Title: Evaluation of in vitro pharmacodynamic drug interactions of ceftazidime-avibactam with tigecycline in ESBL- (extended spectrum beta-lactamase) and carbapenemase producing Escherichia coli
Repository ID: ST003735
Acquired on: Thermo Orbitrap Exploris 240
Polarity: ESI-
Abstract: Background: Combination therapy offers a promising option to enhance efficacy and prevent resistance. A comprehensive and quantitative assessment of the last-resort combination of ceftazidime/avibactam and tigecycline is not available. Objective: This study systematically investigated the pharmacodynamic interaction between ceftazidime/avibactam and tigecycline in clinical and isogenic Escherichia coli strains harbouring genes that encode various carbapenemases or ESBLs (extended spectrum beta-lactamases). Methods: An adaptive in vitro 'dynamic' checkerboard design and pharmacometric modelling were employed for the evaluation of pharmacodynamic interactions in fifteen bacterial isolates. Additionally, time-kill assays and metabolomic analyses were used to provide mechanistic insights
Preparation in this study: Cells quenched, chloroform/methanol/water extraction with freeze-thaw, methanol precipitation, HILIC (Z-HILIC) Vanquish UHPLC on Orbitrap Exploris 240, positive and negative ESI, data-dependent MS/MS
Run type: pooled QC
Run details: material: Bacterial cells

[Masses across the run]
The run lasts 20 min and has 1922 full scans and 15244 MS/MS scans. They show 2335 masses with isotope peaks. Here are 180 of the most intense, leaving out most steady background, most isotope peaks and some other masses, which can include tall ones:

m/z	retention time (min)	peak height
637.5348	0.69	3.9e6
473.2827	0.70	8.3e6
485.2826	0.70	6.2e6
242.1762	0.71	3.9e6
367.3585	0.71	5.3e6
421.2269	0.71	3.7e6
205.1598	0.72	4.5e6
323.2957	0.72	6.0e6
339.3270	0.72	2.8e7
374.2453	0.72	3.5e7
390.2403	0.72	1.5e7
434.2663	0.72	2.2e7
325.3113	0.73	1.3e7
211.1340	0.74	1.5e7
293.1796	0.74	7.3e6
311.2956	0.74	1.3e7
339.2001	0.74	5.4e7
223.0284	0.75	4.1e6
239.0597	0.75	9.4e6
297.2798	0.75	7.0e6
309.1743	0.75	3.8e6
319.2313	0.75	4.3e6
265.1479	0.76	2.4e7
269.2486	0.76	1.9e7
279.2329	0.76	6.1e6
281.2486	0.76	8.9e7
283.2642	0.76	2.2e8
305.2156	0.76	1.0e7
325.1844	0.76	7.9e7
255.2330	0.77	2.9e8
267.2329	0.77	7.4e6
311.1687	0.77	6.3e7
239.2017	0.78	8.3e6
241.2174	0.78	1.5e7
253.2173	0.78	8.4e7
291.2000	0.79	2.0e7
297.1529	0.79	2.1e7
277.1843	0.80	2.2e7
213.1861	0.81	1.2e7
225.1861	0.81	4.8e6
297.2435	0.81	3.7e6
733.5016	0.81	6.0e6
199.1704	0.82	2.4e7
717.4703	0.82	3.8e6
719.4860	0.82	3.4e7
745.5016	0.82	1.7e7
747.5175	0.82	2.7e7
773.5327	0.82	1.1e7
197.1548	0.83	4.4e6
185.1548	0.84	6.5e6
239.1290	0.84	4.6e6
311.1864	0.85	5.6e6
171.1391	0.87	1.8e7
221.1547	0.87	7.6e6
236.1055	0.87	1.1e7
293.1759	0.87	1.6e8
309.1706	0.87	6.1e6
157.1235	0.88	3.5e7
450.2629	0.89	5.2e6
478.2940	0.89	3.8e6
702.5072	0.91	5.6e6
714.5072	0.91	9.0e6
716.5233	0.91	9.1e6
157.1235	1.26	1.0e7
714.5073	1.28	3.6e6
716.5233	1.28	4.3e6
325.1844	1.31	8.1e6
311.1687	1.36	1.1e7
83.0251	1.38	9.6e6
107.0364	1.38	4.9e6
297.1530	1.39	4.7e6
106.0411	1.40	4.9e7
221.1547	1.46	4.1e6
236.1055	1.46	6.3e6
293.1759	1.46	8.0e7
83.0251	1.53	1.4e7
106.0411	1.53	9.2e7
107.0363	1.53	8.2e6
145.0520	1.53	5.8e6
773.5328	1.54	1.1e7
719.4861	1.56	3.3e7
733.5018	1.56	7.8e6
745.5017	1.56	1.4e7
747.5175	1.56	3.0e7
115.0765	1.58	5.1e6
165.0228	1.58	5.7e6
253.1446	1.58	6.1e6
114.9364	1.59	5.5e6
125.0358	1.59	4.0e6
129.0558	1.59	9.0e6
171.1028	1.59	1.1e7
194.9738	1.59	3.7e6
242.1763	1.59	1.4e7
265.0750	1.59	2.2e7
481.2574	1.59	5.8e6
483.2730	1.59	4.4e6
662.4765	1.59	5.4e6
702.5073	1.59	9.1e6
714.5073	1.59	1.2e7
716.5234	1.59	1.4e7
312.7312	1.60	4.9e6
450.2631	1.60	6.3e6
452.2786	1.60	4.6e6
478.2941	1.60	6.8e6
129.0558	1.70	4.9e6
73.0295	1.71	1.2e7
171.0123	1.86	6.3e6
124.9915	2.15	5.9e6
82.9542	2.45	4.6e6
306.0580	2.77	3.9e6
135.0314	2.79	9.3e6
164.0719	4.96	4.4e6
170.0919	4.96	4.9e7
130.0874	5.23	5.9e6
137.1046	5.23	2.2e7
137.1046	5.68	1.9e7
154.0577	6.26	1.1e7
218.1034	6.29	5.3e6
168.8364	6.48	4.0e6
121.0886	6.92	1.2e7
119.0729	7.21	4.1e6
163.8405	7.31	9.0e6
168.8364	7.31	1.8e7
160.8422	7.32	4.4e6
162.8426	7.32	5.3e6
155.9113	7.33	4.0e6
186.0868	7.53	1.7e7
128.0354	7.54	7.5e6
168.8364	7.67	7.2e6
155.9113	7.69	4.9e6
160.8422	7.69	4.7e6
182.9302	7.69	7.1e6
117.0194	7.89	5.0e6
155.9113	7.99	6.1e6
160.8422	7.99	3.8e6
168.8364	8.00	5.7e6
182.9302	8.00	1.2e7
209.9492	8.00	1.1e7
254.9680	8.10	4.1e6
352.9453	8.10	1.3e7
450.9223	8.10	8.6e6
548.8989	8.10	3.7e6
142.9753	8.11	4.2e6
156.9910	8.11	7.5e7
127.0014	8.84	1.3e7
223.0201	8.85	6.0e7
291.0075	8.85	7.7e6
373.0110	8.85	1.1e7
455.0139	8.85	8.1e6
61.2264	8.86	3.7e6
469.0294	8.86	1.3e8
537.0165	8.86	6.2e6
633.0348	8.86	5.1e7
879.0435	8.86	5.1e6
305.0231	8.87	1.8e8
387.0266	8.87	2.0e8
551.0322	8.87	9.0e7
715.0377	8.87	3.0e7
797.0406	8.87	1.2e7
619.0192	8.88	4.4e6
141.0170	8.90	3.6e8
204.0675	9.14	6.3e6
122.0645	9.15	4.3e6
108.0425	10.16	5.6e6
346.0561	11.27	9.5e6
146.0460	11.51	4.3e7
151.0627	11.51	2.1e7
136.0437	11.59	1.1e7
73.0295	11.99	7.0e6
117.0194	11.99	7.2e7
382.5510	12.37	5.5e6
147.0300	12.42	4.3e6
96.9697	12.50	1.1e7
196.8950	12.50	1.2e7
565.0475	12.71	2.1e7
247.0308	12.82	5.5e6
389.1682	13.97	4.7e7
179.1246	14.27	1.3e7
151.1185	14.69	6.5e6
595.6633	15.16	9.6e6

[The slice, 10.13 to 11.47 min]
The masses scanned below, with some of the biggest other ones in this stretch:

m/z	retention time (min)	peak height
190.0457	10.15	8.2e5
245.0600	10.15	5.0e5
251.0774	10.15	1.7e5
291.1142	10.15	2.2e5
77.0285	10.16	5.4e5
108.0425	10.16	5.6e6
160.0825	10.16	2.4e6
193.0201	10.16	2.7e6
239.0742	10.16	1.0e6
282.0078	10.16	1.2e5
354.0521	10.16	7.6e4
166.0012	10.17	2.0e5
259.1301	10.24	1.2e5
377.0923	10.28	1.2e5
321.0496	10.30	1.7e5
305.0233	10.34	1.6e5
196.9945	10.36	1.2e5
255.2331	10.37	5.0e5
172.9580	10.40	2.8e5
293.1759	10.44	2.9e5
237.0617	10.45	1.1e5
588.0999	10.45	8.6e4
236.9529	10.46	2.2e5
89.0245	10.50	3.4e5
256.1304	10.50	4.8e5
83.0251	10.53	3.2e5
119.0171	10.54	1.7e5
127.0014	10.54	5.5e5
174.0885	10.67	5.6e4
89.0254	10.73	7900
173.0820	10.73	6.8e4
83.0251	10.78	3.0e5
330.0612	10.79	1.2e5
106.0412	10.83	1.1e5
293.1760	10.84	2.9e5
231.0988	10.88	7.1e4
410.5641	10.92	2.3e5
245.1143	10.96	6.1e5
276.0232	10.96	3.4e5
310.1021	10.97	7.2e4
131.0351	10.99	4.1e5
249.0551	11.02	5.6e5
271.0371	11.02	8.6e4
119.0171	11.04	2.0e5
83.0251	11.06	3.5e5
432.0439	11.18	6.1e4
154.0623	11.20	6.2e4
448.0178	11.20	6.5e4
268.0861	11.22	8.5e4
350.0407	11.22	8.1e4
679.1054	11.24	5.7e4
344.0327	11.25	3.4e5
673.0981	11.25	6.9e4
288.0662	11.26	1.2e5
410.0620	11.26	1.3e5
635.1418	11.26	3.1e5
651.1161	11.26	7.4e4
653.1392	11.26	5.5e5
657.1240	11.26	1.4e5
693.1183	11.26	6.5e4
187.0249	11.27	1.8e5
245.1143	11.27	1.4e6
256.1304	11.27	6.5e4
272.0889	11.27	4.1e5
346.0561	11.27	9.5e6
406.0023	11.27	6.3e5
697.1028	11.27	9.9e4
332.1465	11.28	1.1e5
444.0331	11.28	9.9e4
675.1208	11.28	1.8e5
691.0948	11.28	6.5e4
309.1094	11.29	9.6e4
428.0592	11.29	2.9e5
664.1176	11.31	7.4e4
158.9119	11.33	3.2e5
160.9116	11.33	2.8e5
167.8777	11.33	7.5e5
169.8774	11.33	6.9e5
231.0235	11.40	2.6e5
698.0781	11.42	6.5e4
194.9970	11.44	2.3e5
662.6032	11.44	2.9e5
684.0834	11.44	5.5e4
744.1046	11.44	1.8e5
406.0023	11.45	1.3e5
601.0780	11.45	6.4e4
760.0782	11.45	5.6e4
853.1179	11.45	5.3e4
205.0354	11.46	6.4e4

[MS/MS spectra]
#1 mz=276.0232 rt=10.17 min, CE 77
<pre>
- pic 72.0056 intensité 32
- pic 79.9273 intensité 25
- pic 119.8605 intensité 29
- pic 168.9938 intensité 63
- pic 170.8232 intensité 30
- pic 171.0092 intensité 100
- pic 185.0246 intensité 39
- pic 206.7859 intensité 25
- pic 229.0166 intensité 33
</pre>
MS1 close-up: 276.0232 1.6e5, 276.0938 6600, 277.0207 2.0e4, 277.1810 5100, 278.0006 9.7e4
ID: Candidate ion formulas, none certain: C14H8ClFNO2- 0.18.

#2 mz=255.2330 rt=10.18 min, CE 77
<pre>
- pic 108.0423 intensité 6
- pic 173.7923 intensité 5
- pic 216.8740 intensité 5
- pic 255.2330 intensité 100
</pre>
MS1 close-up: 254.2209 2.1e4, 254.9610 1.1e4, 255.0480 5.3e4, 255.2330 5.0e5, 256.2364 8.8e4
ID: The ion is C16H31O2-.

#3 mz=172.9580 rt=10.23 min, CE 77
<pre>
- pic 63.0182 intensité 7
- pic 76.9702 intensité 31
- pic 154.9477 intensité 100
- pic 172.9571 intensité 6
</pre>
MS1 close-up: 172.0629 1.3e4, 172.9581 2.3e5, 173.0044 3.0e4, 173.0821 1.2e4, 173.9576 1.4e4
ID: The ion is C2H5O5S2-. This scan alone may not settle the call. (p = 0.92).
Peak formulas, by exact mass:
76.9702 CHO2S- (loss of CH4O3S)
154.9477 C2H3O4S2- (loss of H2O)
172.9571 C2H5O5S2- (precursor)

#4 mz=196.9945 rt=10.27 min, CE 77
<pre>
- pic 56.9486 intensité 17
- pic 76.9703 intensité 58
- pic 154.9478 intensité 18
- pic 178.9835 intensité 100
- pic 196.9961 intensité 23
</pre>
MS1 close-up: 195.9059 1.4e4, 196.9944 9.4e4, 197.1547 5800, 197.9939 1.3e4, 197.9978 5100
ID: Likely inorganic or metal-containing ion. This scan alone may not settle the call. (p = 0.78)

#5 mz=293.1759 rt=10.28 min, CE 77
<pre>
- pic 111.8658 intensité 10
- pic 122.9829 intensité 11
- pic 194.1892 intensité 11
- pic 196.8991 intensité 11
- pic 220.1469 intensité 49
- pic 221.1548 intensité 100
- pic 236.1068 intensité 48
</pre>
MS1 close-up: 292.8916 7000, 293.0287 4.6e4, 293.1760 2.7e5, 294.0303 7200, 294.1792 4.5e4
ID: The ion is C17H25O4-. This scan alone may not settle the call. (p = 0.98).
Peak formulas, by exact mass:
220.1469 C14H20O2-•
221.1548 C14H21O2- (loss of C3H4O2)

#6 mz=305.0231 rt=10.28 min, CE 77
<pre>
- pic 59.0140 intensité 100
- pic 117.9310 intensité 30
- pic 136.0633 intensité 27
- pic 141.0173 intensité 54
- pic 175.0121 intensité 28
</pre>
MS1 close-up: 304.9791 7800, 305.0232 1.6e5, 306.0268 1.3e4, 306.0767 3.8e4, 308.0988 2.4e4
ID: Probably not a sample metabolite as such: salt cluster ion, C8H12O8Na3-. This scan alone may not settle the call. (p = 0.95)

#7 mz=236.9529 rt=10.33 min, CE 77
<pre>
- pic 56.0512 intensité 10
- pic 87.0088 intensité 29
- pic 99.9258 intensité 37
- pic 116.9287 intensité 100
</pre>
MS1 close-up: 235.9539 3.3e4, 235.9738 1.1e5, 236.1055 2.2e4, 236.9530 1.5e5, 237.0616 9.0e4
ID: Likely inorganic or metal-containing ion. This scan alone may not settle the call. (p = 0.78)

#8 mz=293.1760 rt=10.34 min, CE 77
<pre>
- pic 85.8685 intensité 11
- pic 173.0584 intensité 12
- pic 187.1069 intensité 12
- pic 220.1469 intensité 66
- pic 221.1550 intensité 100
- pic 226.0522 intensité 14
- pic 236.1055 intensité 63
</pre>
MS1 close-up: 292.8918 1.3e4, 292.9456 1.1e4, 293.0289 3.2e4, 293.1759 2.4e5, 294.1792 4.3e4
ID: Candidate ion formulas, none certain: C17H25O4- 0.83.

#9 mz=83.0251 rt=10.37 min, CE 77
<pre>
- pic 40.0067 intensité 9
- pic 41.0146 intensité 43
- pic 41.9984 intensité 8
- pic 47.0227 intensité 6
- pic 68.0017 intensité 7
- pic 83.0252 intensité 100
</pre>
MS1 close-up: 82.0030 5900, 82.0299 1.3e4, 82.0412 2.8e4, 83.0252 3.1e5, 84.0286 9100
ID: Likely formula C3H4N2O ([M-H]-, ion C3H3N2O-). (p = 0.97).
Ranked candidates for C3H4N2O [M-H]-:
N-cyanoacetamide, CC(=O)NC#N 43%
other 57%
Peak formulas, by exact mass:
41.9984 CNO- (loss of C2H3N)
68.0017 C2N2O-•
83.0252 C3H3N2O- (precursor)

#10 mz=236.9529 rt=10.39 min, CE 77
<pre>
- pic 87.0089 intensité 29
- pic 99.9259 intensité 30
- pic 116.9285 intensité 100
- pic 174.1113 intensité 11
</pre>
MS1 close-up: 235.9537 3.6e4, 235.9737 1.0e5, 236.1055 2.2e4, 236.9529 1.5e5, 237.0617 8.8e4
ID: Likely inorganic or metal-containing ion. This scan alone may not settle the call. (p = 0.78)

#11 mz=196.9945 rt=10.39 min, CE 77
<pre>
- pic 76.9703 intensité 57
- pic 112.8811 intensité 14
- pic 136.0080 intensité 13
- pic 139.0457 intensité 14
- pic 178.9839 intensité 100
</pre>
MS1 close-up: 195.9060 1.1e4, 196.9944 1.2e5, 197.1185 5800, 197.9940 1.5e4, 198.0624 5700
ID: Best ion formula, uncertain: C5H9O4S2-. (p = 0.54).
Ranked candidates for C4H8O2S2 [M+HCOO]-:
1,2-dithiane-4,5-diol, OC1CSSCC1O 11%
other 89%
Peak formulas, by exact mass:
76.9703 CHO2S-
178.9839 C5H7O3S2- (loss of H2O)

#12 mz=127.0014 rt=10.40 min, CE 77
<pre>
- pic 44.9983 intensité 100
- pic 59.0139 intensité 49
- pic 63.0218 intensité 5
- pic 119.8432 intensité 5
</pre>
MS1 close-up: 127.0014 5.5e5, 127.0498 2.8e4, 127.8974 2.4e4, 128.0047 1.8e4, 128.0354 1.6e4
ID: Probably not a sample metabolite as such: salt cluster ion, C3H4O4Na-. This scan alone may not settle the call. (p = 0.95)

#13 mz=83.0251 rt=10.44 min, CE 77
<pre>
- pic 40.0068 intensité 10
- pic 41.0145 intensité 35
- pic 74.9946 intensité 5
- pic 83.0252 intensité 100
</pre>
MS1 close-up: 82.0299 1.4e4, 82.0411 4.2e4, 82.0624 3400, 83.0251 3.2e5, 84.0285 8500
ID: The ion is C3H3N2O-. (p = 1.00).
Ranked candidates for C3H4N2O [M-H]-:
1,3-Dihydroimidazol-2-one, O=c1[nH]cc[nH]1 28%
Cyanoacetamide, N#CCC(N)=O 5%
4H-1,3-oxazol-5-imine, N=C1CN=CO1 4%
other 63%

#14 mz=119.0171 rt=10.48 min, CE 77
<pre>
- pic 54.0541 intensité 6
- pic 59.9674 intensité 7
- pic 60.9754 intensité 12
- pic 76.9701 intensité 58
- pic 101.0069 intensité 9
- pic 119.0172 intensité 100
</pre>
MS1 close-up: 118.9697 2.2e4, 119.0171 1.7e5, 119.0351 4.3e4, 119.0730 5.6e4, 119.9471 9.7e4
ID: Best ion formula, uncertain: C4H7O2S-. (p = 0.51). Likely class: Sulfonyls.
Peak formulas, by exact mass:
60.9754 CHOS- (loss of C3H6O)
76.9701 CHO2S- (loss of C3H6)
101.0069 C4H5OS- (loss of H2O)
119.0172 C4H7O2S- (precursor)

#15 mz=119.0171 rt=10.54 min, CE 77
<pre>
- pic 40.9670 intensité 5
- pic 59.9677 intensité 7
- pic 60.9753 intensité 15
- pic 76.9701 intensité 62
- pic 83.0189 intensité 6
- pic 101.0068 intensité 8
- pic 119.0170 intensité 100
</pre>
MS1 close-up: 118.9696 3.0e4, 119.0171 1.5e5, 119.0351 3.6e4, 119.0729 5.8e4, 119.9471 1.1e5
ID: Best ion formula, uncertain: C4H7O2S-. (p = 0.51). Likely class: Sulfonyls.
Peak formulas, by exact mass:
60.9753 CHOS- (loss of C3H6O)
76.9701 CHO2S- (loss of C3H6)
101.0068 C4H5OS- (loss of H2O)
119.0170 C4H7O2S- (precursor)

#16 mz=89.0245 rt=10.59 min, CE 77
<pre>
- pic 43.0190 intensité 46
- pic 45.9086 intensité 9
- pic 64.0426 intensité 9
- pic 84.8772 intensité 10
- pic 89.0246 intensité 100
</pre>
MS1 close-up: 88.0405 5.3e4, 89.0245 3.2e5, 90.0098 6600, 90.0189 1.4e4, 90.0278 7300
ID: The ion is C3H5O3-. (p = 1.00).
Peak formulas, by exact mass:
43.0190 C2H3O- (loss of CH2O2)
89.0246 C3H5O3- (precursor)

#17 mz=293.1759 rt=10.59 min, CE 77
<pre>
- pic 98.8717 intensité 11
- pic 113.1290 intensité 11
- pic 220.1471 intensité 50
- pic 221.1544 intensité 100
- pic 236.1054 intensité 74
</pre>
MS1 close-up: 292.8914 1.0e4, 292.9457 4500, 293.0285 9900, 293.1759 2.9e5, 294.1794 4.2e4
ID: Likely formula C17H26O4 ([M-H]-, ion C17H25O4-). (p = 0.97).
Ranked candidates for C17H26O4 [M-H]-:
CC(C)(C)C1=CC(O)(CCC(=O)O)C=C(C(C)(C)C)C1=O 36%
CCOC(=O)C1=CC(O)(C(C)(C)C)C(=O)C(C(C)(C)C)=C1 4%
(3,5-ditert-butyl-4-hydroxyphenyl) 3-hydroxypropanoate, CC(C)(C)c1cc(OC(=O)CCO)cc(C(C)(C)C)c1O 4%
other 56%
Peak formulas, by exact mass:
220.1471 C14H20O2-•
221.1544 C14H21O2- (loss of C3H4O2)
236.1054 C13H16O4-•

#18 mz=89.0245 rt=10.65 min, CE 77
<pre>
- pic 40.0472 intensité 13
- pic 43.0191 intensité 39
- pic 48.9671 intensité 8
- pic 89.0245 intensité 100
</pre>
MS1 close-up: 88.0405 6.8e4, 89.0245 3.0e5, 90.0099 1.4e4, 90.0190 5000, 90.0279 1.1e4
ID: The ion is C3H5O3-. (p = 1.00).
Peak formulas, by exact mass:
43.0191 C2H3O- (loss of CH2O2)
89.0245 C3H5O3- (precursor)

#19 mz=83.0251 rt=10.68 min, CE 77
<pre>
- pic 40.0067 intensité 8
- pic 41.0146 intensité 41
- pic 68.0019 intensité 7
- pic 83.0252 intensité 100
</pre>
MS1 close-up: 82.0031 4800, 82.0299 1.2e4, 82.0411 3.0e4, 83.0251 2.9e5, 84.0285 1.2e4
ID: Likely formula C3H4N2O ([M-H]-, ion C3H3N2O-). (p = 0.99).
Ranked candidates for C3H4N2O [M-H]-:
N-cyanoacetamide, CC(=O)NC#N 43%
other 57%
Peak formulas, by exact mass:
68.0019 C2N2O-•
83.0252 C3H3N2O- (precursor)

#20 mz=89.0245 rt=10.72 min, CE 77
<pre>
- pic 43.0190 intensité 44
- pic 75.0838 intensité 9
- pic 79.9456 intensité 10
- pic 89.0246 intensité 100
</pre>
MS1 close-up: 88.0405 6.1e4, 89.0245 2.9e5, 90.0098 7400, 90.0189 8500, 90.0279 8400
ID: The ion is C3H5O3-. (p = 1.00).
Peak formulas, by exact mass:
43.0190 C2H3O- (loss of CH2O2)
89.0246 C3H5O3- (precursor)

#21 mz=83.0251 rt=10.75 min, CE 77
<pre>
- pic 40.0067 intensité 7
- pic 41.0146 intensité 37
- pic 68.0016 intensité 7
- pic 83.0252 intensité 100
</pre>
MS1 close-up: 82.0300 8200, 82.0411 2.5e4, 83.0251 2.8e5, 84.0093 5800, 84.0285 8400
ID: Likely formula C3H4N2O ([M-H]-, ion C3H3N2O-). (p = 0.99).
Ranked candidates for C3H4N2O [M-H]-:
N-cyanoacetamide, CC(=O)NC#N 43%
other 57%
Peak formulas, by exact mass:
68.0016 C2N2O-•
83.0252 C3H3N2O- (precursor)

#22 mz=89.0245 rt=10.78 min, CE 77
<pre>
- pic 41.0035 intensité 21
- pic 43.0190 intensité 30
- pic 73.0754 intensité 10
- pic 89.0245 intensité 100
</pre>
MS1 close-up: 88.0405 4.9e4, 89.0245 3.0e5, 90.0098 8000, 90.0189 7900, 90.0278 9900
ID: The ion is C3H5O3-. (p = 1.00).
Peak formulas, by exact mass:
41.0035 C2HO- (loss of CH4O2)
43.0190 C2H3O- (loss of CH2O2)
89.0245 C3H5O3- (precursor)

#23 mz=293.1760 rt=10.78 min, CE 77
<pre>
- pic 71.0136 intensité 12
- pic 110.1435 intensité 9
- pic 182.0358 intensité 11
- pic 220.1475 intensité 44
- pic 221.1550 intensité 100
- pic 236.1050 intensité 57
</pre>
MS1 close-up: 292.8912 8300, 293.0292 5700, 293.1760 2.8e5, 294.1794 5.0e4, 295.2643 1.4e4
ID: The ion is C17H25O4-. (p = 1.00).
Peak formulas, by exact mass:
71.0136 C3H3O2-
220.1475 C14H20O2-•
221.1550 C14H21O2- (loss of C3H4O2)
236.1050 C13H16O4-•

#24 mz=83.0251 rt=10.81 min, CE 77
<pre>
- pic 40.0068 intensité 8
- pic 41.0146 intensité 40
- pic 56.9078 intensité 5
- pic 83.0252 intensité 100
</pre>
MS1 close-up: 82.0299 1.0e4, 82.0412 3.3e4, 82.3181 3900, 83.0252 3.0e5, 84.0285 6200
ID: Likely formula C3H4N2O ([M-H]-, ion C3H3N2O-). (p = 0.97)

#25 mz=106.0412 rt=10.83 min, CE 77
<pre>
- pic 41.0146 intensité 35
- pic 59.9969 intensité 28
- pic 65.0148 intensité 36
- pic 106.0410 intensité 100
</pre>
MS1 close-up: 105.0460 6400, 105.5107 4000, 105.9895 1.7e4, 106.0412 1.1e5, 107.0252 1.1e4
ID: Likely formula C5H5N3 ([M-H]-, ion C5H4N3-). (p = 0.94).
Peak formulas, by exact mass:
65.0148 C3HN2- (loss of C2H3N)
106.0410 C5H4N3- (precursor)

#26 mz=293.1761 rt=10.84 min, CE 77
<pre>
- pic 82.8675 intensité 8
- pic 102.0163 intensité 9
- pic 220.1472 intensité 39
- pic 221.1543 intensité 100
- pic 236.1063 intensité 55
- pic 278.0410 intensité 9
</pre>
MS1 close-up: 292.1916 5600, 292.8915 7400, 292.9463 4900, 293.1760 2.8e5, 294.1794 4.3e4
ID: The ion is best explained as C17H25O4-.
Peak formulas, by exact mass:
220.1472 C14H20O2-•
221.1543 C14H21O2- (loss of C3H4O2)
236.1063 C13H16O4-•

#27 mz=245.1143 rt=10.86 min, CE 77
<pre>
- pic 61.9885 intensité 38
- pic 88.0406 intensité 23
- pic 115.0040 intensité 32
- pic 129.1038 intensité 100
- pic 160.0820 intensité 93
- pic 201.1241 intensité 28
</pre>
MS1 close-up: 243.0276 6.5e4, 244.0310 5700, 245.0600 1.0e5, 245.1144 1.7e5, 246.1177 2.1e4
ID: The ion is C10H17N2O5-. (p = 1.00). Likely class: Carboxylic acids and derivatives.
Peak formulas, by exact mass:
88.0406 C3H6NO2-
115.0040 C4H3O4-
129.1038 C6H13N2O-
201.1241 C9H17N2O3- (loss of CO2)

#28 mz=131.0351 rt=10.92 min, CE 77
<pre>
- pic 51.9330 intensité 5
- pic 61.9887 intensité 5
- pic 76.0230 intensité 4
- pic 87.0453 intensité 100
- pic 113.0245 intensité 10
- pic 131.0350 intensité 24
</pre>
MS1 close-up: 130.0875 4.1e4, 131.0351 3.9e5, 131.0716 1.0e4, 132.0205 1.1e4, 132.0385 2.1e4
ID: The ion is C5H7O4-. (p = 1.00). Likely class: Fatty Acyls.
Peak formulas, by exact mass:
87.0453 C4H7O2- (loss of CO2)
113.0245 C5H5O3- (loss of H2O)
131.0350 C5H7O4- (precursor)

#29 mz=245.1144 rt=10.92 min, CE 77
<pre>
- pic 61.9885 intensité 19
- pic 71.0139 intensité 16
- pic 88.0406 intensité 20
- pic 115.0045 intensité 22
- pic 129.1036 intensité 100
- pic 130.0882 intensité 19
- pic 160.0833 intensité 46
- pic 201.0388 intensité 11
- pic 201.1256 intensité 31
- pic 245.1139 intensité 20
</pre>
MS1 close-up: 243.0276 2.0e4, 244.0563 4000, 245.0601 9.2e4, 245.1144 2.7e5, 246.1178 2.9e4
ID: The ion is C10H17N2O5-. (p = 1.00). Likely class: Carboxylic acids and derivatives.
Peak formulas, by exact mass:
71.0139 C3H3O2-
88.0406 C3H6NO2-
115.0045 C4H3O4-
129.1036 C6H13N2O-
130.0882 C6H12NO2-
201.1256 C9H17N2O3- (loss of CO2)
245.1139 C10H17N2O5- (precursor)

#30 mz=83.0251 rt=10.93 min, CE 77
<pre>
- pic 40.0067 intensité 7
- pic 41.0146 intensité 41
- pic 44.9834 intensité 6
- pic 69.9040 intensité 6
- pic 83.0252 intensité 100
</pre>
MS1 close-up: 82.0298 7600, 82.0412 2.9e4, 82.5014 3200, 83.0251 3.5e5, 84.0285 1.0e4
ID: The ion is C3H3N2O-. (p = 1.00).
Ranked candidates for C3H4N2O [M-H]-:
1,3-Dihydroimidazol-2-one, O=c1[nH]cc[nH]1 28%
4H-1,3-oxazol-5-imine, N=C1CN=CO1 5%
Cyanoacetamide, N#CCC(N)=O 4%
other 63%

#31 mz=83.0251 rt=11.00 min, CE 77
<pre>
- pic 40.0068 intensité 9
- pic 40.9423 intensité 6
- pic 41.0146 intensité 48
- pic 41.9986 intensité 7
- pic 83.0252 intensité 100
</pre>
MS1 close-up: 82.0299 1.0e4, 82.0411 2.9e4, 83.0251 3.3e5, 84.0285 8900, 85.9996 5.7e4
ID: Likely formula C3H4N2O ([M-H]-, ion C3H3N2O-). (p = 0.98).
Ranked candidates for C3H4N2O [M-H]-:
N-cyanoacetamide, CC(=O)NC#N 32%
other 68%
Peak formulas, by exact mass:
41.9986 CNO- (loss of C2H3N)
83.0252 C3H3N2O- (precursor)

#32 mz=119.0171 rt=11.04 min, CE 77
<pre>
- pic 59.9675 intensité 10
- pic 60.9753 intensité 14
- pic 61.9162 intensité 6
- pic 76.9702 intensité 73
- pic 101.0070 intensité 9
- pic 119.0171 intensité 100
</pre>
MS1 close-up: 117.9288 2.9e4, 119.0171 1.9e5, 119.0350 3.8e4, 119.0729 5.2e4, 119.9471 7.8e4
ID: Best ion formula, uncertain: C4H7O2S-. (p = 0.51). Likely class: Sulfonyls.
Peak formulas, by exact mass:
60.9753 CHOS- (loss of C3H6O)
76.9702 CHO2S- (loss of C3H6)
101.0070 C4H5OS- (loss of H2O)
119.0171 C4H7O2S- (precursor)

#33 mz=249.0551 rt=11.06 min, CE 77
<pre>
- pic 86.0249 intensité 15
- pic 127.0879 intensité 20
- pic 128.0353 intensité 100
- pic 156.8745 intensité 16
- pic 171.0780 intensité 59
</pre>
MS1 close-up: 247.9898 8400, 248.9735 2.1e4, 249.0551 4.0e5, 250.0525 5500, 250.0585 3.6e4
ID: [M-H]- of C8H14N2O5S: gamma-Glutamylcysteine, NC(CCC(=O)NC(CS)C(=O)O)C(=O)O. (p = 0.91). Likely class: Carboxylic acids and derivatives.
Ranked candidates for C8H14N2O5S [M-H]-:
gamma-Glutamylcysteine, NC(CCC(=O)NC(CS)C(=O)O)C(=O)O 91%
other 9%
Peak formulas, by exact mass:
86.0249 C3H4NO2-
127.0879 C6H11N2O-
128.0353 C5H6NO3-
171.0780 C7H11N2O3- (loss of CH2O2S)

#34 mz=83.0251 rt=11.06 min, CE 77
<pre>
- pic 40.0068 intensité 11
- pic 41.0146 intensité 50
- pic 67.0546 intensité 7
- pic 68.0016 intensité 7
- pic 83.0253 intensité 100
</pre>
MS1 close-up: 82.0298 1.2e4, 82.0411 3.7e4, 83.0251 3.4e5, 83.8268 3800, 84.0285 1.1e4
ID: Likely formula C3H4N2O ([M-H]-, ion C3H3N2O-). (p = 0.99).
Ranked candidates for C3H4N2O [M-H]-:
N-cyanoacetamide, CC(=O)NC#N 43%
other 57%
Peak formulas, by exact mass:
68.0016 C2N2O-•
83.0253 C3H3N2O- (precursor)

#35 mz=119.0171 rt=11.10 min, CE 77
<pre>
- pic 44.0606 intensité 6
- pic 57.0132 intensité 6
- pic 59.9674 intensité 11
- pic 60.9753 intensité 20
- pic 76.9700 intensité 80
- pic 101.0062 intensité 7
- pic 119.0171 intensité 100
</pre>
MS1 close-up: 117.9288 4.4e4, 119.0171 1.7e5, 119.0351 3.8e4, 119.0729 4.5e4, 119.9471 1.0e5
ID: Best ion formula, uncertain: C4H7O2S-. (p = 0.51). Likely class: Sulfonyls.
Peak formulas, by exact mass:
60.9753 CHOS- (loss of C3H6O)
76.9700 CHO2S- (loss of C3H6)
101.0062 C4H5OS- (loss of H2O)
119.0171 C4H7O2S- (precursor)

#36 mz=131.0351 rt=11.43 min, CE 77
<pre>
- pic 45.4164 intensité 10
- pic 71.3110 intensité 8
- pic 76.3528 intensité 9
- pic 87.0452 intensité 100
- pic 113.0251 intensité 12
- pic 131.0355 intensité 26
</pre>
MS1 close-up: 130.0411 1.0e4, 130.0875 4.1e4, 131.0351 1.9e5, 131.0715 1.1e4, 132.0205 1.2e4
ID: The ion is C5H7O4-. (p = 1.00). Likely class: Fatty Acyls.
Peak formulas, by exact mass:
87.0452 C4H7O2- (loss of CO2)
113.0251 C5H5O3- (loss of H2O)
131.0355 C5H7O4- (precursor)

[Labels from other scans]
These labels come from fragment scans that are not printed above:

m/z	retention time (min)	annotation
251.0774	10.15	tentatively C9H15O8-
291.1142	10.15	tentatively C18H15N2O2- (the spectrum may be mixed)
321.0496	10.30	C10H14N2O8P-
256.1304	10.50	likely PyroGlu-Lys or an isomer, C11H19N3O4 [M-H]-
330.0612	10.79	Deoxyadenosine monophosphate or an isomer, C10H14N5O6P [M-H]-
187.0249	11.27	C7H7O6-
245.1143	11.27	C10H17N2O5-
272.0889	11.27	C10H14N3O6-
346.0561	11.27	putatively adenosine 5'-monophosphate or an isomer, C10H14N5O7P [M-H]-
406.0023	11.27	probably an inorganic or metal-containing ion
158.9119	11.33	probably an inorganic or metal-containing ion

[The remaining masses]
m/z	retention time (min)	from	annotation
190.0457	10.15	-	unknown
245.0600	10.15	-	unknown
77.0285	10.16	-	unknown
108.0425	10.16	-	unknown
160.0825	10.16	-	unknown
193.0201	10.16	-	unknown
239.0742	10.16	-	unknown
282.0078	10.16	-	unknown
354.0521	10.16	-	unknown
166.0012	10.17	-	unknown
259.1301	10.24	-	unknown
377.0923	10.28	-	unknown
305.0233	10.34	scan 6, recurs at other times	probably a salt cluster ion (perhaps background, or a peak's tail)
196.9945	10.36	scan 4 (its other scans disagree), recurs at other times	probably an inorganic or metal-containing ion (perhaps background, or a peak's tail)
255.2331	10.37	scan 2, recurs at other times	probably C16H31O2- (perhaps background, or a peak's tail)
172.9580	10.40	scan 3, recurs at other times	probably C2H5O5S2- (perhaps background, or a peak's tail)
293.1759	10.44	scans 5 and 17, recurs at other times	probably C17H26O4 [M-H]- (perhaps background, or a peak's tail)
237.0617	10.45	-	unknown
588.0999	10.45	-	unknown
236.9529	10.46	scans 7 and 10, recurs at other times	probably an inorganic or metal-containing ion (perhaps background, or a peak's tail)
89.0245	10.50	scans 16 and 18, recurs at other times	C3H5O3- (perhaps background, or a peak's tail)
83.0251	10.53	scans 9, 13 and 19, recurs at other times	probably C3H4N2O [M-H]- (perhaps background, or a peak's tail)
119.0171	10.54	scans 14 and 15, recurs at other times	tentatively C4H7O2S- (perhaps background, or a peak's tail)
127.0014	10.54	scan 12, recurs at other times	probably a salt cluster ion (perhaps background, or a peak's tail)
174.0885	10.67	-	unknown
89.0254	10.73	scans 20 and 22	C3H5O3-
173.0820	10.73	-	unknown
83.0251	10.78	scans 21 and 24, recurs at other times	probably C3H4N2O [M-H]- (perhaps background, or a peak's tail)
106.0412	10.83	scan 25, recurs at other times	probably C5H5N3 [M-H]- (perhaps background, or a peak's tail)
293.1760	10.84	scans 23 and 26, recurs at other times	C17H25O4- (perhaps background, or a peak's tail)
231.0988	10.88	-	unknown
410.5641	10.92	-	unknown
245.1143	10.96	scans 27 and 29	C10H17N2O5-
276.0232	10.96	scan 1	unknown
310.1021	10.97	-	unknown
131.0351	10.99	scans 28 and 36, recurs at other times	C5H7O4- (perhaps background, or a peak's tail)
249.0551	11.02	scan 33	gamma-Glutamylcysteine, C8H14N2O5S [M-H]-
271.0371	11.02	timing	probably [M+Na-2H]- of the molecule that gives 249.0551 (gamma-Glutamylcysteine)
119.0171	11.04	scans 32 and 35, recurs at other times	tentatively C4H7O2S- (perhaps background, or a peak's tail)
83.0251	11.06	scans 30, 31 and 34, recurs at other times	probably C3H4N2O [M-H]- (perhaps background, or a peak's tail)
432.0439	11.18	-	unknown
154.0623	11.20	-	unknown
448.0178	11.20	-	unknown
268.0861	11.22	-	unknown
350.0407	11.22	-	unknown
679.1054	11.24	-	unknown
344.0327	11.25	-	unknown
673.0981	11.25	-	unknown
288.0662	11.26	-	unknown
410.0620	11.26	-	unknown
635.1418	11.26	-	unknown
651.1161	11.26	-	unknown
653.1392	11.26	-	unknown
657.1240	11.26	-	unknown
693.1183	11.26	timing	probably [2M-H]- of the molecule that gives 346.0561 (putatively adenosine 5'-monophosphate or an isomer)
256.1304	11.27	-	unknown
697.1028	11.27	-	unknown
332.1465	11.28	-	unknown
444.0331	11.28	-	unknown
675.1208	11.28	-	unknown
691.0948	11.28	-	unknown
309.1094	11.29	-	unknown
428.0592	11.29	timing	probably [M-H+CH3COONa]- of the molecule that gives 346.0561 (putatively adenosine 5'-monophosphate or an isomer)
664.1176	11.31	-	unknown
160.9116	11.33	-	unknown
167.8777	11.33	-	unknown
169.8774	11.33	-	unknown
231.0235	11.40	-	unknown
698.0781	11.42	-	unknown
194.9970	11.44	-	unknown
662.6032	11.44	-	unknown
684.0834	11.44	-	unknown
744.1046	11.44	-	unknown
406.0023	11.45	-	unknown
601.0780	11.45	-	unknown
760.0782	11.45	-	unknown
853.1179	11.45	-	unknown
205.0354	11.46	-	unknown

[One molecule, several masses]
- At 11.02 min, 2 masses probably come from one molecule, gamma-Glutamylcysteine (C8H14N2O5S): 249.0551 [M-H]- and 271.0371 [M+Na-2H]-.
- At 11.27 min, 3 masses probably come from one molecule, putatively adenosine 5'-monophosphate or an isomer (C10H14N5O7P): 346.0561 [M-H]-, 428.0592 [M-H+CH3COONa]- and 693.1183 [2M-H]-.